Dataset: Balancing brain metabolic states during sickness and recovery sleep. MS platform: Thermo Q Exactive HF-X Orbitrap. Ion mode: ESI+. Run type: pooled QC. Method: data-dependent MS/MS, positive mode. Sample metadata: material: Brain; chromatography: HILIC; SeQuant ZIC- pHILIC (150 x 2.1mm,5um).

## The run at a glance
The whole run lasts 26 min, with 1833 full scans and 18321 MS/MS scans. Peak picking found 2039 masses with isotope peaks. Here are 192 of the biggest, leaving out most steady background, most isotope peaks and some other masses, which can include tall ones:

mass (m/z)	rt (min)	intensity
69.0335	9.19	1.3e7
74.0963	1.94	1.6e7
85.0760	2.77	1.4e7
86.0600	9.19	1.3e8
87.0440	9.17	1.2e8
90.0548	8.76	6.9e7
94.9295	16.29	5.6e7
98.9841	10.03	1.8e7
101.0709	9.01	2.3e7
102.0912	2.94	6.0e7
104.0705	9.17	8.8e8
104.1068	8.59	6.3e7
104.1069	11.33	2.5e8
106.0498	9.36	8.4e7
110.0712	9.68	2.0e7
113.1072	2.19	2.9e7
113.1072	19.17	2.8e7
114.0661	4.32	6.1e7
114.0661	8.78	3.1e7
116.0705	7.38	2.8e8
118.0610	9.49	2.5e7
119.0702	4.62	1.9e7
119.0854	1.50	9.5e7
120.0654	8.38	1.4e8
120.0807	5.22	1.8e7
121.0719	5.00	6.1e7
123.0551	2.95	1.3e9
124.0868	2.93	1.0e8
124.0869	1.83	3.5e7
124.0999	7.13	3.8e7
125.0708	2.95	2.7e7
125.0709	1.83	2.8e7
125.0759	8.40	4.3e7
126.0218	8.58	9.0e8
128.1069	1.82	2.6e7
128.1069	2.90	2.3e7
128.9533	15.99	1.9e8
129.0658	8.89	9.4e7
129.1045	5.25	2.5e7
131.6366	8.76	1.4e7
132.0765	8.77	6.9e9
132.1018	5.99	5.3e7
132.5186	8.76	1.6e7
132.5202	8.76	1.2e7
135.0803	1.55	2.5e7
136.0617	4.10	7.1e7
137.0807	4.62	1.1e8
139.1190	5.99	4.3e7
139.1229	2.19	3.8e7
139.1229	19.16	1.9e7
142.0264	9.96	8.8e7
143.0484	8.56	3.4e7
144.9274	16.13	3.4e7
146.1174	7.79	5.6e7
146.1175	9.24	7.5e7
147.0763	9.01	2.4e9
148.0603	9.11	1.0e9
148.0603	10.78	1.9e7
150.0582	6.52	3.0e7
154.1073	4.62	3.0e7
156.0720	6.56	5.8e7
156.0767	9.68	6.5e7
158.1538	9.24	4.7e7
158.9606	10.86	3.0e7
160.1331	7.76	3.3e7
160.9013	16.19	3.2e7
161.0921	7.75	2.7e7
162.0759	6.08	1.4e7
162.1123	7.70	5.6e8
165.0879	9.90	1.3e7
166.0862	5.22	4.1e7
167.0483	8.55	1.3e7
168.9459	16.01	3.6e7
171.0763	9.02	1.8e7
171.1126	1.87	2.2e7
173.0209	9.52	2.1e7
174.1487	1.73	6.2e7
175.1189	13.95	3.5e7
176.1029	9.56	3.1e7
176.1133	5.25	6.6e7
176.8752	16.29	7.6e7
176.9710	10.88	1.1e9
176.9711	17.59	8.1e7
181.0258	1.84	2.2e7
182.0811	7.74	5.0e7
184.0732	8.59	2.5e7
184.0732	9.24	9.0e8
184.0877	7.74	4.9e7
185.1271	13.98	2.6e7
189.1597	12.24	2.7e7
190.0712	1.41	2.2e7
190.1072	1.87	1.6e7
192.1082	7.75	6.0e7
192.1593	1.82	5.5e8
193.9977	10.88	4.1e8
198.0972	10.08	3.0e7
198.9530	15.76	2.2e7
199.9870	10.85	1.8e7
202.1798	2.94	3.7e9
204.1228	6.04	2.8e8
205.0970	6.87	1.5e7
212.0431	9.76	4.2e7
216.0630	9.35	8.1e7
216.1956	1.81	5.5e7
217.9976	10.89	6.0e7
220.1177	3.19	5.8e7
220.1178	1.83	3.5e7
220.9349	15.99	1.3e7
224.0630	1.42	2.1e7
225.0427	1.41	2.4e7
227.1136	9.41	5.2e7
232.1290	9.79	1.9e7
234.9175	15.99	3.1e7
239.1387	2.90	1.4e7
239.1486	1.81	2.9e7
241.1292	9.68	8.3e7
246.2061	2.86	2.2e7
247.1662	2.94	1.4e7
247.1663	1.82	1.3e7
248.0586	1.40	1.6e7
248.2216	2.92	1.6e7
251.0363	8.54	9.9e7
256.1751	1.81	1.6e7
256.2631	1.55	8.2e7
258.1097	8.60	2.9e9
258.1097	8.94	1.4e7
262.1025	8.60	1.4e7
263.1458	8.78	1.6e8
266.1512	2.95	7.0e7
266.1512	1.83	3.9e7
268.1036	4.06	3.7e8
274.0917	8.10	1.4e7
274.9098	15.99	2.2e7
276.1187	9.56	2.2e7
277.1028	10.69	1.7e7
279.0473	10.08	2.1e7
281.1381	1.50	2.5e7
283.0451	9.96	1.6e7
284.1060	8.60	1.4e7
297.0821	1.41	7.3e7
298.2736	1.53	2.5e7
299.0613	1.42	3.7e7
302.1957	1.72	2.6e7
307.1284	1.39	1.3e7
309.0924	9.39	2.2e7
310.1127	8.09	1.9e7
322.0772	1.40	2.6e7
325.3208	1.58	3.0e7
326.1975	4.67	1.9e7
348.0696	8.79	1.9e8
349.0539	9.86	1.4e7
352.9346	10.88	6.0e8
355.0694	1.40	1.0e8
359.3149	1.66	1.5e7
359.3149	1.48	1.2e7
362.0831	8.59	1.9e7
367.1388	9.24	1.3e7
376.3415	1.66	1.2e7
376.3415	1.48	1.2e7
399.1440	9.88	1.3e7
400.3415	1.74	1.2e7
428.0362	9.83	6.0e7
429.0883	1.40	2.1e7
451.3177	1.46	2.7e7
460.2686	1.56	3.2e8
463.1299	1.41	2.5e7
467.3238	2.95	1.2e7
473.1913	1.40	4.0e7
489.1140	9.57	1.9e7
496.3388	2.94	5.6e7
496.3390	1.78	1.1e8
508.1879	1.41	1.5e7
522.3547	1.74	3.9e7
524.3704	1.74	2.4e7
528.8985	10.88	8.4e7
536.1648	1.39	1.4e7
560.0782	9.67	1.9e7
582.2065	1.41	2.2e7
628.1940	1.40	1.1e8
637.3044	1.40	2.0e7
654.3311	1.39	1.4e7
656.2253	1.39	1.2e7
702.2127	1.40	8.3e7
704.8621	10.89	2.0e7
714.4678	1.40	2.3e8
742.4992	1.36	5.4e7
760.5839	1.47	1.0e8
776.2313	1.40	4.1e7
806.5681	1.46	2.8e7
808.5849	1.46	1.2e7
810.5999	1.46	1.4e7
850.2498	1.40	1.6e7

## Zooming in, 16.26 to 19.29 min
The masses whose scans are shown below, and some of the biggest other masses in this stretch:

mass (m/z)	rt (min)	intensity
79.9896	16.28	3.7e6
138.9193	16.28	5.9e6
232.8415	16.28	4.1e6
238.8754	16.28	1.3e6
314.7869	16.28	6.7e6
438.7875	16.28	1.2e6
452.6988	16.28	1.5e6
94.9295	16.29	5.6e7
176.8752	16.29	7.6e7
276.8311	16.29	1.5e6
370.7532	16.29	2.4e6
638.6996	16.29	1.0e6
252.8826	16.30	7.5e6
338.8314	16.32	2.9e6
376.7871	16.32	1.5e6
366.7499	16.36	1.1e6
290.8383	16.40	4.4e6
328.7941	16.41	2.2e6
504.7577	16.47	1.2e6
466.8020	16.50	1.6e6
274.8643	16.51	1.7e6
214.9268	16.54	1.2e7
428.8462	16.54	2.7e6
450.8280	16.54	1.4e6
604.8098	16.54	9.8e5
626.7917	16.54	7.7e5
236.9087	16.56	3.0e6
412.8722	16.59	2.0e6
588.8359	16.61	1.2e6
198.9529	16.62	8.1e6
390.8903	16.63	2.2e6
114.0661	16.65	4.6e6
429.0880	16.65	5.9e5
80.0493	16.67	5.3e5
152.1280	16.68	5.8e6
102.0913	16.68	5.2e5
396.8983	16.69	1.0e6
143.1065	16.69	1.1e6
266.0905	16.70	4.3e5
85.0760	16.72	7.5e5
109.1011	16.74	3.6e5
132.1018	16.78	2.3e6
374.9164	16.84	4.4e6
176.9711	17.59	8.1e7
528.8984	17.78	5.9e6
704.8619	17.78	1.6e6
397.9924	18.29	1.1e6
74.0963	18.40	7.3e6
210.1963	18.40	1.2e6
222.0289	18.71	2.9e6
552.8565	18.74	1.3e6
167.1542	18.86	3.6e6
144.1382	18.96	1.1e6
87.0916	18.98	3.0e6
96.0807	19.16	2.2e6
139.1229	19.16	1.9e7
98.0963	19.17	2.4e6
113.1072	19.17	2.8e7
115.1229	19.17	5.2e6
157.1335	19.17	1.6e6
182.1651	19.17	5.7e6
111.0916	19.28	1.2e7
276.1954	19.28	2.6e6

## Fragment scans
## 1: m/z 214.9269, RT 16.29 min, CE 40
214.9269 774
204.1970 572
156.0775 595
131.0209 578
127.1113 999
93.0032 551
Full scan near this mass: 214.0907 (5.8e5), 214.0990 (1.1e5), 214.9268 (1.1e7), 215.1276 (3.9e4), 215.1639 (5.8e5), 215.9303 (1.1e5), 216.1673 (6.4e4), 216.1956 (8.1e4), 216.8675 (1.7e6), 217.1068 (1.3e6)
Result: Tentative composition CH6KO6P2+. Another ion of the same compound would help confirm this. Much of the strong signal is not assigned to this ion.

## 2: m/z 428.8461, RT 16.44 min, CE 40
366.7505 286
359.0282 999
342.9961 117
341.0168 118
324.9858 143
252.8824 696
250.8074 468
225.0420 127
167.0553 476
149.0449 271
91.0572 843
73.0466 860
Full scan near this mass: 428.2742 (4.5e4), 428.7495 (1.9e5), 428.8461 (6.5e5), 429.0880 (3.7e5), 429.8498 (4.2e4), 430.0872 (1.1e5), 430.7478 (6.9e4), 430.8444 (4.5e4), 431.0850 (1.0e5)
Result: Reads as siloxane background ion. Estimated probability 0.95.

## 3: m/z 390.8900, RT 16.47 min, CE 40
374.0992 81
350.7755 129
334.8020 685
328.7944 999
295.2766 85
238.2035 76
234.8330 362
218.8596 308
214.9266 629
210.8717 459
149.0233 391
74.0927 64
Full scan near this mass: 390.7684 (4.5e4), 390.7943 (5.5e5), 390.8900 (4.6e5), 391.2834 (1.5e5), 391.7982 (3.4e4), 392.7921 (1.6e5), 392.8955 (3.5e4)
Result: Reads as inorganic or metal-containing ion. Estimated probability 0.80. The spectrum may be mixed.

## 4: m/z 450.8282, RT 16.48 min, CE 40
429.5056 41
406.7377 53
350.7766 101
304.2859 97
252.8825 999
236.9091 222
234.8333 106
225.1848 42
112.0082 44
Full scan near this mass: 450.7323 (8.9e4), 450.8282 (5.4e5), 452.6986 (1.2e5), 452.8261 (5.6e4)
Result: Reads as inorganic or metal-containing ion. Estimated probability 0.80.

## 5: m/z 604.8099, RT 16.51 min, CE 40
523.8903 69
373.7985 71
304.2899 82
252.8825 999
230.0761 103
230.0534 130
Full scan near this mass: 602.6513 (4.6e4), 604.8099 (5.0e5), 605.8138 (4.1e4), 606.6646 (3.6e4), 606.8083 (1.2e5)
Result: Reads as inorganic or metal-containing ion. Estimated probability 0.65.

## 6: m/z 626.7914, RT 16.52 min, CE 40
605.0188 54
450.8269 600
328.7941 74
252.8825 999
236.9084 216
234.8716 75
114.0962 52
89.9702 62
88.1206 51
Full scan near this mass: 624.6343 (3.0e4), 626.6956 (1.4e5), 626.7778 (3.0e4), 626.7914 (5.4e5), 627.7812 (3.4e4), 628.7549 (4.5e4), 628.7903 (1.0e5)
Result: Reads as inorganic or metal-containing ion. Estimated probability 0.80.

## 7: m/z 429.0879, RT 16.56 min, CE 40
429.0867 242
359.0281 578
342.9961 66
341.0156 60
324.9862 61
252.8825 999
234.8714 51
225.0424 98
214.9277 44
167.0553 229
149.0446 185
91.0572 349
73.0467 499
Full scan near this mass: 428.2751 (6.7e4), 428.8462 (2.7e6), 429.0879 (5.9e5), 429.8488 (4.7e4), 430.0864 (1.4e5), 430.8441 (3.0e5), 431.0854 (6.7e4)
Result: Reads as siloxane background ion. Estimated probability 0.95. The spectrum may be mixed.

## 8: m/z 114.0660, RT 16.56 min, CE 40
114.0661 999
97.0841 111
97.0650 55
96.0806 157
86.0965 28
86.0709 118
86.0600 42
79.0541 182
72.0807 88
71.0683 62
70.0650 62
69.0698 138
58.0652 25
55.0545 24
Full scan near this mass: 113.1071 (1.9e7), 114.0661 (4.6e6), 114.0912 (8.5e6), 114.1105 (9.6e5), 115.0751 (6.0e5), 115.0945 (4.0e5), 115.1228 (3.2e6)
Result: Ion formula C4H8N3O+; adduct and structure open. A better scan would help confirm this. The spectrum may be mixed.

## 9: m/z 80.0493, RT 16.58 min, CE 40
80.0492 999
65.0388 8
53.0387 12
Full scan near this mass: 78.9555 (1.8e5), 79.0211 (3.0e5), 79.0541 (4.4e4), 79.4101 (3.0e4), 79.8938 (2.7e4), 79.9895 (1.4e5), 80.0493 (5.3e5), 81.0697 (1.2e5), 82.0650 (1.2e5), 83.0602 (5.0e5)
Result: Ion formula C5H6N+; adduct and structure open. Another ion of the same compound would help confirm this. Estimated probability 0.98.
Peak formulas, by exact mass: 53.0387 C4H5+; 80.0492 C5H6N+ (precursor)

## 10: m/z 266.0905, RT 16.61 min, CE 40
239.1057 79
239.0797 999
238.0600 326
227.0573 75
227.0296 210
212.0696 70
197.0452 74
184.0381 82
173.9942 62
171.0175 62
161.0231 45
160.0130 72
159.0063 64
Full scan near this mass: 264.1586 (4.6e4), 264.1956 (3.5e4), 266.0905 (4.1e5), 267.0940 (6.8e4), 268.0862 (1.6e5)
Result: Losses from the precursor: HCN to 239.0797, C2H4 to 238.0600.

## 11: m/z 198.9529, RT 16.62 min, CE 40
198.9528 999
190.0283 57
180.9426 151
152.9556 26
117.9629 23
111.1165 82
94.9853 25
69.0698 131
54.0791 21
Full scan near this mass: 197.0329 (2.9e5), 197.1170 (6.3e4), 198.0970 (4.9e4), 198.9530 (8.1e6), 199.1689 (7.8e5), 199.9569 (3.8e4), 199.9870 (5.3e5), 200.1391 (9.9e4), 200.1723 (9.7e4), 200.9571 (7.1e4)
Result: Likely Medronic acid, O=P(O)(O)CP(=O)(O)O (CH6O6P2, [M+Na]+).

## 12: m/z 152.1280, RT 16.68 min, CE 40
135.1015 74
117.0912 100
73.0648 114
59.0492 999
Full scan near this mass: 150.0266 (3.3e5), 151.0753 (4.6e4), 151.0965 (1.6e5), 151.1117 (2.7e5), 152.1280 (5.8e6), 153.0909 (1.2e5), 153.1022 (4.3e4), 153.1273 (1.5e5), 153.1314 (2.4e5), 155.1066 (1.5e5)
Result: Likely formula C6H14O3 ([M+NH4]+, ion C6H18NO3+). Estimated probability 0.98. Likely class: Organooxygen compounds.
Peak formulas, by exact mass: 59.0492 C3H7O+; 73.0648 C4H9O+; 117.0912 C6H13O2+; 135.1015 C6H15O3+

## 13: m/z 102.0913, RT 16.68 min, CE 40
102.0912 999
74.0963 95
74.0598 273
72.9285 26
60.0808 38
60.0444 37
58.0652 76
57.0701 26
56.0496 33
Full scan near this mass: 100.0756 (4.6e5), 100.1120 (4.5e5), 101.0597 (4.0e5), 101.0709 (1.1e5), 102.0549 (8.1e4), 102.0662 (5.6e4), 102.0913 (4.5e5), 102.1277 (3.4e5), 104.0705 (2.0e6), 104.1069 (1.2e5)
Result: Ion formula C5H12NO+; adduct and structure open. Estimated probability 1.00. Likely class: Carboxylic acids and derivatives.
Peak formulas, by exact mass: 56.0496 C3H6N+; 57.0701 C4H9+; 58.0652 C3H8N+; 60.0444 C2H6NO+; 60.0808 C3H10N+; 74.0598 C3H8NO+; 74.0963 C4H12N+; 102.0912 C5H12NO+ (precursor)

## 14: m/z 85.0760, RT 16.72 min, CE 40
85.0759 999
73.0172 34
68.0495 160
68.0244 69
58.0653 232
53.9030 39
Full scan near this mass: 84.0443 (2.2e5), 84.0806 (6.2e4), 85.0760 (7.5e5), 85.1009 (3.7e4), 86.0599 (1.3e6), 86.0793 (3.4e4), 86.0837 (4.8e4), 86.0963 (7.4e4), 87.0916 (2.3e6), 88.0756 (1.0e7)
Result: Ion formula C4H9N2+; adduct and structure open. Estimated probability 0.92.
Peak formulas, by exact mass: 58.0653 C3H8N+; 68.0495 C4H6N+; 85.0759 C4H9N2+ (precursor)

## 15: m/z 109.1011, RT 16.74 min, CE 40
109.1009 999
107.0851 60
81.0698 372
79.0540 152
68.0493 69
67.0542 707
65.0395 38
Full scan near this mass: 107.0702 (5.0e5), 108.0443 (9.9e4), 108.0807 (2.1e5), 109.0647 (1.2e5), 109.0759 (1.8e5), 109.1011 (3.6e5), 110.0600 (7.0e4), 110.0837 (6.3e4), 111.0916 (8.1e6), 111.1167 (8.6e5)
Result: Ion formula C8H13+; adduct and structure open. Estimated probability 1.00.
Peak formulas, by exact mass: 65.0395 C5H5+; 67.0542 C5H7+; 79.0540 C6H7+; 81.0698 C6H9+; 109.1009 C8H13+ (precursor)

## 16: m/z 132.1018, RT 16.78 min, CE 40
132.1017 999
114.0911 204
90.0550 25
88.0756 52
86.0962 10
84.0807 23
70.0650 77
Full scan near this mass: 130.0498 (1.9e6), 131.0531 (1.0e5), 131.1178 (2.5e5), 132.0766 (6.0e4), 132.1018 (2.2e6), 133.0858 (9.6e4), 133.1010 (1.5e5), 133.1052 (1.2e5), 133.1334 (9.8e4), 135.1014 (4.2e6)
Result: Tentative: 4-(2-Hydroxyethyl)morpholine (C6H13NO2, [M+H]+), OCCN1CCOCC1, or a close isomer.
Peak formulas, by exact mass: 70.0650 C4H8N+; 84.0807 C5H10N+; 86.0962 C5H12N+; 88.0756 C4H10NO+; 114.0911 C6H12NO+; 132.1017 C6H14NO2+ (precursor)

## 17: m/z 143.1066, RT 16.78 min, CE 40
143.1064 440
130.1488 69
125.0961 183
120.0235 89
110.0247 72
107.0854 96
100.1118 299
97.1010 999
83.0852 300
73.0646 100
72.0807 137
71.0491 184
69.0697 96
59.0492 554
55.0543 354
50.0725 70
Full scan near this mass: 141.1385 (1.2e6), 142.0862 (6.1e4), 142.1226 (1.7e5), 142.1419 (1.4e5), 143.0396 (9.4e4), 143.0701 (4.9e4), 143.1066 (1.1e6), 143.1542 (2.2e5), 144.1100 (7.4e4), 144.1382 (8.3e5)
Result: Likely formula C8H14O2 ([M+H]+, ion C8H15O2+). Estimated probability 0.71.
Peak formulas, by exact mass: 55.0543 C4H7+; 59.0492 C3H7O+; 69.0697 C5H9+; 71.0491 C4H7O+; 73.0646 C4H9O+; 83.0852 C6H11+; 97.1010 C7H13+; 107.0854 C8H11+; 125.0961 C8H13O+; 143.1064 C8H15O2+ (precursor)

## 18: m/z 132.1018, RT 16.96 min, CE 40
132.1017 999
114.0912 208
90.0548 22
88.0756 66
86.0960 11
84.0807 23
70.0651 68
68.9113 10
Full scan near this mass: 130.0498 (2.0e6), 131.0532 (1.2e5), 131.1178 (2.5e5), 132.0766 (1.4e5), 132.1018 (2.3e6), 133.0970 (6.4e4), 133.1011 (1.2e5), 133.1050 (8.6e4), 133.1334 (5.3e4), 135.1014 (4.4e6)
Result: Level 3: C6H13NO2 | [M+H]+ | 4-(2-Hydroxyethyl)morpholine or isomer | OCCN1CCOCC1.
Peak formulas, by exact mass: 70.0651 C4H8N+; 84.0807 C5H10N+; 86.0960 C5H12N+; 88.0756 C4H10NO+; 114.0912 C6H12NO+; 132.1017 C6H14NO2+ (precursor)

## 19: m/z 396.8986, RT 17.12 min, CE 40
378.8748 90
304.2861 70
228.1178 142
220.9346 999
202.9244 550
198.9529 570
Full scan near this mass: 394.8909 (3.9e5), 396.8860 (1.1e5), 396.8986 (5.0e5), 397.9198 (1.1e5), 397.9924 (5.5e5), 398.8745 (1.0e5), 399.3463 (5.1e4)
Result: Reads as inorganic or metal-containing ion. Estimated probability 0.80.

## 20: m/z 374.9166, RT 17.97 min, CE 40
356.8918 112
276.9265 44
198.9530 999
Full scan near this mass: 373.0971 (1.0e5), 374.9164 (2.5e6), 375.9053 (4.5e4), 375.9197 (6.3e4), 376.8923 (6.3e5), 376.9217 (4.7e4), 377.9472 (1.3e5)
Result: Reads as inorganic or metal-containing ion. Estimated probability 0.80.

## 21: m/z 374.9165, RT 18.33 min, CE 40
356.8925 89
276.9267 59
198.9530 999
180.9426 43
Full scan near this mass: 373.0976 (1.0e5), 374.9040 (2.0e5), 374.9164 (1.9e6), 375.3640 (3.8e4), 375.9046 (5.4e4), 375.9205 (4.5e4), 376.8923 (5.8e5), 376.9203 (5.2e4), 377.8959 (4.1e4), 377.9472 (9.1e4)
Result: Reads as inorganic or metal-containing ion. Estimated probability 0.80.

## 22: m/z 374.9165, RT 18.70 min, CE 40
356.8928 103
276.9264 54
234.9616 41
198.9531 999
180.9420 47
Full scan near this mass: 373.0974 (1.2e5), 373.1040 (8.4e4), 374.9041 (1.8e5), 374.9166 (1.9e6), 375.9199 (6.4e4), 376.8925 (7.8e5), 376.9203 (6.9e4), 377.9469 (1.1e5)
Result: Reads as inorganic or metal-containing ion. Estimated probability 0.80.

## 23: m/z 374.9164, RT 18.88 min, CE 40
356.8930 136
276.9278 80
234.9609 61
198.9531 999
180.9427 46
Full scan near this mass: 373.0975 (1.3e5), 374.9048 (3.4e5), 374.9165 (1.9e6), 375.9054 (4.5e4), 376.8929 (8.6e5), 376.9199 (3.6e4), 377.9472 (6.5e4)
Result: Reads as inorganic or metal-containing ion. Estimated probability 0.80.

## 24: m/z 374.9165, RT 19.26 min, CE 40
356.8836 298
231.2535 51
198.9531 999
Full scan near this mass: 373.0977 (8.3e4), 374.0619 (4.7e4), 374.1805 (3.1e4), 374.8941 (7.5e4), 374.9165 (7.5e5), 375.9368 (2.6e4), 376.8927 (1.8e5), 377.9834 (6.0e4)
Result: Reads as inorganic or metal-containing ion. Estimated probability 0.80.

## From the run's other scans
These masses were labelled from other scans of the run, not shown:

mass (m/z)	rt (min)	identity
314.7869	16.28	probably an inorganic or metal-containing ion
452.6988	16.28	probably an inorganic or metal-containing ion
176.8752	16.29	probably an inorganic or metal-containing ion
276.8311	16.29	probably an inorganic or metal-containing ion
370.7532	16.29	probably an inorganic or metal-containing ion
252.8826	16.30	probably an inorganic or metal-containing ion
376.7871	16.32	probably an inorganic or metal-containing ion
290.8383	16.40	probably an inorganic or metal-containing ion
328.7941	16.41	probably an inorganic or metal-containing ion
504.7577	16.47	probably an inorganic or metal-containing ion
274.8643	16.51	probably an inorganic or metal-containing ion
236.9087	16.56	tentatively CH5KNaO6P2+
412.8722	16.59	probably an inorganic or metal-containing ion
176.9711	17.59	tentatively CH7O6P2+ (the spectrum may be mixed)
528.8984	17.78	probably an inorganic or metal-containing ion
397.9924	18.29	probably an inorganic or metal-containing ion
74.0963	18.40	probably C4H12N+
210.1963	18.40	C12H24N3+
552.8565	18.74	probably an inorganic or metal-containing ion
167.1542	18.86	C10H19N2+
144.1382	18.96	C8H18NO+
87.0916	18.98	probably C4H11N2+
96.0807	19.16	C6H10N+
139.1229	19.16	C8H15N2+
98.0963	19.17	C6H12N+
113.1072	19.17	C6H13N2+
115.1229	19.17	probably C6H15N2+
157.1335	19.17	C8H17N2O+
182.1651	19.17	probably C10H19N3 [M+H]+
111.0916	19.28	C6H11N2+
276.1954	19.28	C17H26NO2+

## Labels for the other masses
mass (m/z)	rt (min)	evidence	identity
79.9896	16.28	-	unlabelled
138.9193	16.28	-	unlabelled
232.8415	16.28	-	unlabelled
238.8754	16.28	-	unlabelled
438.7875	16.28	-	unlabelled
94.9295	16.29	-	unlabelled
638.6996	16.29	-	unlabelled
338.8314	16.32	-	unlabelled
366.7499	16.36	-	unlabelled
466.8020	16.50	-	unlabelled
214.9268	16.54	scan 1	tentatively CH6KO6P2+ (the spectrum may be mixed)
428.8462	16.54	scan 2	probably a siloxane background ion
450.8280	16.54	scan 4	probably an inorganic or metal-containing ion
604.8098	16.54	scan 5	probably an inorganic or metal-containing ion
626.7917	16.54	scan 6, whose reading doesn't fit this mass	unlabelled
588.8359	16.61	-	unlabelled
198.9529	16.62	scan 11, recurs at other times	likely Medronic acid, CH6O6P2 [M+Na]+ (perhaps background, or a peak's tail)
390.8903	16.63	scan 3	probably an inorganic or metal-containing ion
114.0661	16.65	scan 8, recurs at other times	probably C4H8N3O+ (the spectrum may be mixed) (perhaps background, or a peak's tail)
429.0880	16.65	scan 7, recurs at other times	probably a siloxane background ion (perhaps background, or a peak's tail)
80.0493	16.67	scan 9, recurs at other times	probably C5H6N+ (perhaps background, or a peak's tail)
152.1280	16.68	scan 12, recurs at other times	probably C6H14O3 [M+NH4]+ (perhaps background, or a peak's tail)
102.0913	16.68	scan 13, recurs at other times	C5H12NO+ (perhaps background, or a peak's tail)
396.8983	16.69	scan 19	probably an inorganic or metal-containing ion
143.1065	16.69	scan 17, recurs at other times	probably C8H14O2 [M+H]+ (perhaps background, or a peak's tail)
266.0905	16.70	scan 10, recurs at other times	unlabelled (perhaps background, or a peak's tail)
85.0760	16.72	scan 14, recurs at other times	C4H9N2+ (perhaps background, or a peak's tail)
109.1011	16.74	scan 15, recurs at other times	C8H13+ (perhaps background, or a peak's tail)
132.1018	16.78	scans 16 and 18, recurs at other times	tentatively 4-(2-Hydroxyethyl)morpholine or an isomer, C6H13NO2 [M+H]+, usually a lab contaminant (perhaps background, or a peak's tail)
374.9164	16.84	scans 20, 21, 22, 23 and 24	probably an inorganic or metal-containing ion
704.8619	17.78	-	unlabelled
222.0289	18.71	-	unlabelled